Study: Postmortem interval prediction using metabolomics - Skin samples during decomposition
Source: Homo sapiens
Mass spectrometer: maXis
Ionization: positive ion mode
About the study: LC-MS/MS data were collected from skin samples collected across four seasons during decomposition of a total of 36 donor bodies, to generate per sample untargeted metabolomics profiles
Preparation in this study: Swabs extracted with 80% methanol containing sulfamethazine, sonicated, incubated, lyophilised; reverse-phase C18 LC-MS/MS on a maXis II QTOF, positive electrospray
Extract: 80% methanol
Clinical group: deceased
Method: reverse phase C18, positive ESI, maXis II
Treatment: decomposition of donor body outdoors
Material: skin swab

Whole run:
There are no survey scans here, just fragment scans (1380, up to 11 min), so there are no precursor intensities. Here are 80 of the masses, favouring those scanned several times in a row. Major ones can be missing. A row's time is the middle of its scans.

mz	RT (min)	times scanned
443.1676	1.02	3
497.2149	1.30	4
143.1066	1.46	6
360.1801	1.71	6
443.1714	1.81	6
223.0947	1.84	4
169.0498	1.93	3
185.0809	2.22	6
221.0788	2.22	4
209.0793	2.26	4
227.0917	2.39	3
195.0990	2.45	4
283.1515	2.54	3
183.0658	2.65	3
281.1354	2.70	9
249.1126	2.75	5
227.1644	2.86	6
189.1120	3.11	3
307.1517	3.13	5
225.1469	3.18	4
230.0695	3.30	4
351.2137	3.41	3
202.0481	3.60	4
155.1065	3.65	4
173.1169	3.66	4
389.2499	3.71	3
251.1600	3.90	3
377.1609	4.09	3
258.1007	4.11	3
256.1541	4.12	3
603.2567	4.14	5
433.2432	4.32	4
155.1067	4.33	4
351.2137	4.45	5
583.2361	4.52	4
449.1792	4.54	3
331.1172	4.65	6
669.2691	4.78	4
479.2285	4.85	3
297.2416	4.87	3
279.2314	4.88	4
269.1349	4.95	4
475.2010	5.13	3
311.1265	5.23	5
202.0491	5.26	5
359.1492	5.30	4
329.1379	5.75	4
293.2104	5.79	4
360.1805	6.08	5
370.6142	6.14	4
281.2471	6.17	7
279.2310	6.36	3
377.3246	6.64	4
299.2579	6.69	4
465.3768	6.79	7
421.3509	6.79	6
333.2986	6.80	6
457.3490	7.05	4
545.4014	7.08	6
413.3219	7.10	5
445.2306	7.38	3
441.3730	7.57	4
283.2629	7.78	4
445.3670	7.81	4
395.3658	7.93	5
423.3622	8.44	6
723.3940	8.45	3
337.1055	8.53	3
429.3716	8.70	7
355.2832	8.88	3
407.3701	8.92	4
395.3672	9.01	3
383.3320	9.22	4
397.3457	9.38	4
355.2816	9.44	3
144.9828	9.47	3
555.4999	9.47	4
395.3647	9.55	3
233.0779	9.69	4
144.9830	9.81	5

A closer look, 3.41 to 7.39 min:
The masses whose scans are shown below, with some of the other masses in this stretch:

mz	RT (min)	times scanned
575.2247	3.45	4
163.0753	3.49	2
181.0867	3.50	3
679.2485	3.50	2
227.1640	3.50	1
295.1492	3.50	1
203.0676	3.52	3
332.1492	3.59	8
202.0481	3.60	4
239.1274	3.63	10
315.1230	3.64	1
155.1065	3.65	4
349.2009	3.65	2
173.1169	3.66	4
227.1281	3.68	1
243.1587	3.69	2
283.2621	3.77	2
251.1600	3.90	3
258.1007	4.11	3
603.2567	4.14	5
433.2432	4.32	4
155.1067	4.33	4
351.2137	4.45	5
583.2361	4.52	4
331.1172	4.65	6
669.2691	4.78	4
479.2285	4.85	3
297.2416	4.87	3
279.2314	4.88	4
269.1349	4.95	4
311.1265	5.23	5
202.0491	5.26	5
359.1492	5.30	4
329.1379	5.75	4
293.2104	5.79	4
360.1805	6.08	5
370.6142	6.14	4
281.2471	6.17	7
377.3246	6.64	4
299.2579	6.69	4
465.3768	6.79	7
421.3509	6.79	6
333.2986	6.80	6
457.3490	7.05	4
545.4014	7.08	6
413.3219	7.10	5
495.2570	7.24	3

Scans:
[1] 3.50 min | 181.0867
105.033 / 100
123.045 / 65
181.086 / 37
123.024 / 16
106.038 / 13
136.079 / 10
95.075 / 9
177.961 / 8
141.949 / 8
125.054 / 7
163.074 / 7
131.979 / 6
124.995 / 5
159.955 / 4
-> Ion C10H13O3+, likely [M+H]+ of C10H12O3; structure open. This scan alone may not settle the call.
Chance of each structure for C10H12O3 [M+H]+:
- 2-hydroxypropyl benzoate, CC(O)COC(=O)c1ccccc1, p=10%
- 3-hydroxypropyl benzoate, O=C(OCCCO)c1ccccc1, p=6%
- something else, p=84%
Assigned peaks:
- 181.086 = precursor
- 163.074 = C10H11O2+ (H2O lost)
- 123.045 = C7H7O2+ (C3H6O lost)
- 105.033 = C7H5O+ (C3H8O2 lost)

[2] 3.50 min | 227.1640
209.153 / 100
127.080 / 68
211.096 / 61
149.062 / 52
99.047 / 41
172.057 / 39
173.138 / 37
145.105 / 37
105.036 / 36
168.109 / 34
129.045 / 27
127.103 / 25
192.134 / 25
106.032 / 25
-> Tentative composition C13H23O3+. Some main peaks are unassigned, so the spectrum may be mixed.

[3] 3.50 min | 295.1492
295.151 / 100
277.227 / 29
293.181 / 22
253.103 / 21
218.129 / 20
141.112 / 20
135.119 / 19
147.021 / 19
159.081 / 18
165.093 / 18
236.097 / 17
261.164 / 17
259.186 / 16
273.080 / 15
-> Precursor loses H2S to 261.164, C3H6 to 253.103. Small ions: 135.119 C10H15+. No confident formula. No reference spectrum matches.

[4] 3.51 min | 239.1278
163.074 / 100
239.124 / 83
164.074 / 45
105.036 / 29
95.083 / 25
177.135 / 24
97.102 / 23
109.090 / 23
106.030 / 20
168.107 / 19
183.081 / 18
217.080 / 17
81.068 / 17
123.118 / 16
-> Small ions: 123.118 C9H15+, 97.102 C7H13+. No confident formula. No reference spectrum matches.

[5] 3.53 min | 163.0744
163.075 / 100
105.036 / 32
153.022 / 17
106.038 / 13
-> Tentative composition C10H11O2+.

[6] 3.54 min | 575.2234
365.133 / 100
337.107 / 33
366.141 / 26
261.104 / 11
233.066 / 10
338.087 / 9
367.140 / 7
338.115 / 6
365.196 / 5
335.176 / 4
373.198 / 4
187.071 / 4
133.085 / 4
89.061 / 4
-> Ion C31H36NaO9+, likely [M+Na]+ of C31H36O9; structure open. This scan alone may not settle the call.
Assigned peaks:
- 365.133 = C20H22NaO5+
- 233.066 = C9H13O7+

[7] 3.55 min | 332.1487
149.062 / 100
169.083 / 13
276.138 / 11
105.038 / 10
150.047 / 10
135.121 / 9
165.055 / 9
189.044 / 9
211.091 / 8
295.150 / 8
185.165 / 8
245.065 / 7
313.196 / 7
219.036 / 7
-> Tentative composition C18H22NO5+.
Assigned peaks:
- 165.055 = C9H9O3+
- 149.062 = C9H9O2+

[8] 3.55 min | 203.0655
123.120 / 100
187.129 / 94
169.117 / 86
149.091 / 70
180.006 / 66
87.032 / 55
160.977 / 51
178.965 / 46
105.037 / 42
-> Comes out with scan 1, and together they fit one molecule, C10H12O3, as [M+H]+ there and [M+Na]+ here. That would make the ion C10H12NaO3+.

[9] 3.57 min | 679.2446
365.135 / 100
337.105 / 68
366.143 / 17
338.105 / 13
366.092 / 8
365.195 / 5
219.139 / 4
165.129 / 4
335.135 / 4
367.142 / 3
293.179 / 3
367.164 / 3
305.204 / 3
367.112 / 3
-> Tentative composition C35H35N8O5S+. This scan alone may not settle the call.
Chance of each structure for C35H34N8O5S [M+H]+:
- [C-]#[N+]C(=Cc1cc2c(s1)-c1ccc(N(C)CCOC(=O)NCc3ccc(COc4nc(N)nc5nc[nH]c45)cc3)cc1C2(C)C)C(=O)OC, p=18%
- COC(=O)C(C#N)=Cc1cc2c(s1)-c1ccc(N(C)CCOC(=O)NCc3ccc(COc4nc(N)nc5nc[nH]c45)cc3)cc1C2(C)C, p=10%
- something else, p=72%

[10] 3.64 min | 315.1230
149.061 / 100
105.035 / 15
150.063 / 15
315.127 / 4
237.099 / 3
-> Likely Diethylene glycol dibenzoate, O=C(OCCOCCOC(=O)c1ccccc1)c1ccccc1 (C18H18O5, [M+H]+). This scan alone may not settle the call.
Chance of each structure for C18H18O5 [M+H]+:
- Diethylene glycol dibenzoate, O=C(OCCOCCOC(=O)c1ccccc1)c1ccccc1, p=87%
- something else, p=13%
Assigned peaks:
- 149.061 = C9H9O2+
- 105.035 = C7H5O+ benzoyl

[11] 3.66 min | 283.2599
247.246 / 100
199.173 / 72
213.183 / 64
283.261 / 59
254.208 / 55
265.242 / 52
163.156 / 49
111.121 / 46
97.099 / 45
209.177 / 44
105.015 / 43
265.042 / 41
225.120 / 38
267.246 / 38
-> Tentative composition C18H35O2+. This scan alone may not settle the call. Some main peaks are unassigned, so the spectrum may be mixed.

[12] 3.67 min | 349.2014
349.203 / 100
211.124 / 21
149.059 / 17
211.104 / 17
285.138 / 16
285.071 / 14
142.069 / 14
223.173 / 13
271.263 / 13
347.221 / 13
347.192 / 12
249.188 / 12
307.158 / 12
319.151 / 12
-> Precursor loses C3H6 to 307.158. No confident formula. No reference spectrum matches.

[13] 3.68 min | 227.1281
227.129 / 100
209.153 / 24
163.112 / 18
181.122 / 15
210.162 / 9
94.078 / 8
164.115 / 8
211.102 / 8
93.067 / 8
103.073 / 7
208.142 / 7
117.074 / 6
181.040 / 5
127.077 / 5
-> Composition C12H19O4+; not identified further. This scan alone may not settle the call.

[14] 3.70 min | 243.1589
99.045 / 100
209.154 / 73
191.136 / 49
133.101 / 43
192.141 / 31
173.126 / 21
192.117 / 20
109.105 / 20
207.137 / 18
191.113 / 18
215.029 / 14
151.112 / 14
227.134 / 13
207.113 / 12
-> Precursor loses 2 H2O to 207.137. No confident formula. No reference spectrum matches.

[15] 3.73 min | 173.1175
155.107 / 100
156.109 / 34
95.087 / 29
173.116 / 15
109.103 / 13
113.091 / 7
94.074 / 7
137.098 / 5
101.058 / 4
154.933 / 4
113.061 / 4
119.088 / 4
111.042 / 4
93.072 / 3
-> Ion C9H17O3+, likely [M+H]+ of C9H16O3; structure open. This scan alone may not settle the call.
Chance of each structure for C9H16O3 [M+H]+:
- Hexacyclonate, O=C(O)CC1(CO)CCCCC1, p=22%
- 6-(2-hydroxybutyl)oxan-2-one, CCC(O)CC1CCCC(=O)O1, p=8%
- FA 9:1+1O, O=CCCCCCCCC(=O)O, p=7%
- 8-oxo-nonanoic acid, CC(=O)CCCCCCC(=O)O, p=6%
- something else, p=57%
Assigned peaks:
- 173.116 = precursor
- 155.107 = C9H15O2+ (H2O lost)
- 113.061 = C6H9O2+ (C3H8O lost)
- 109.103 = C8H13+ (CH2O2 + H2O lost)

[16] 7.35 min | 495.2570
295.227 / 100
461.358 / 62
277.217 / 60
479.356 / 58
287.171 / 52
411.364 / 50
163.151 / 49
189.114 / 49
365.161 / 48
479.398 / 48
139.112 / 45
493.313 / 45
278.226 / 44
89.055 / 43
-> Tentative composition C26H39O9+. This spectrum alone may not be enough to confirm it.

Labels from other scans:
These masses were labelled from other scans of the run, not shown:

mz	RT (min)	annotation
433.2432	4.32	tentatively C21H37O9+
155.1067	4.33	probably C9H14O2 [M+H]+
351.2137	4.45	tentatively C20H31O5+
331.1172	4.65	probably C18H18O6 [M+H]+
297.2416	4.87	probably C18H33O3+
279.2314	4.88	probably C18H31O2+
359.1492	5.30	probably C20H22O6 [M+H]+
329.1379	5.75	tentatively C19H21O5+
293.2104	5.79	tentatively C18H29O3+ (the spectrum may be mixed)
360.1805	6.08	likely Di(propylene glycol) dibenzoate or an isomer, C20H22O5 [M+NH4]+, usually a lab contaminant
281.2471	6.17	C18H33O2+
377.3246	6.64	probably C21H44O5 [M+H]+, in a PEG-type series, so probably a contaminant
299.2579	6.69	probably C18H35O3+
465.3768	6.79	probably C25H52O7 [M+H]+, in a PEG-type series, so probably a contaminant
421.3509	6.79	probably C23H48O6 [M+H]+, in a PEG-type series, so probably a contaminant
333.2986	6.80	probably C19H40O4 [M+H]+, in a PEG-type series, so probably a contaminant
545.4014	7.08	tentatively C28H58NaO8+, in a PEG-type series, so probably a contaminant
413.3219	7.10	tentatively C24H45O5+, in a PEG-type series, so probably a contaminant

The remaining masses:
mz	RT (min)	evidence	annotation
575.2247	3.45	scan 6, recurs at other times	probably C31H36O9 [M+Na]+ (perhaps background, or a peak's tail)
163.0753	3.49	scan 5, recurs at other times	tentatively C10H11O2+ (perhaps background, or a peak's tail)
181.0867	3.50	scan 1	probably C10H12O3 [M+H]+
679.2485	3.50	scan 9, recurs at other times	tentatively C35H35N8O5S+ (perhaps background, or a peak's tail)
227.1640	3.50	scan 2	tentatively C13H23O3+ (the spectrum may be mixed)
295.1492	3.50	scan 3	no label
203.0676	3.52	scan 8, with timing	probably [M+Na]+ of the molecule that gives 181.0867 (C10H12O3)
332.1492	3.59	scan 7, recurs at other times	tentatively C18H22NO5+ (perhaps background, or a peak's tail)
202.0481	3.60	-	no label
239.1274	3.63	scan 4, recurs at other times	no label (perhaps background, or a peak's tail)
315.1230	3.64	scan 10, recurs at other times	likely Diethylene glycol dibenzoate, C18H18O5 [M+H]+, usually a lab contaminant (perhaps background, or a peak's tail)
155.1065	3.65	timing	probably [M+H-H2O]+ of the molecule that gives 173.1169 (C9H16O3)
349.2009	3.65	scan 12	no label
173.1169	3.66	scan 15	probably C9H16O3 [M+H]+
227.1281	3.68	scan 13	probably C12H19O4+
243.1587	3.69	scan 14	no label
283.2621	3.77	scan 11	tentatively C18H35O2+ (the spectrum may be mixed)
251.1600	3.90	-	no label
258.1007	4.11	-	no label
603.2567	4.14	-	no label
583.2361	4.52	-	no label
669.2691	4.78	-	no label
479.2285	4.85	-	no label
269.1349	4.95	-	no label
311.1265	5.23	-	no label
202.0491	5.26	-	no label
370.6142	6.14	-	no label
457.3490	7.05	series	probably a PEG-type polymer or detergent, one of a series 44.026 Da apart in neutral mass
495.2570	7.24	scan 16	tentatively C26H39O9+

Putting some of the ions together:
- At 3.50 min, 2 masses probably come from one molecule, C10H12O3: 181.0867 [M+H]+ and 203.0676 [M+Na]+.
- At 3.66 min, 2 masses probably come from one molecule, C9H16O3: 173.1169 [M+H]+ and 155.1065 [M+H-H2O]+.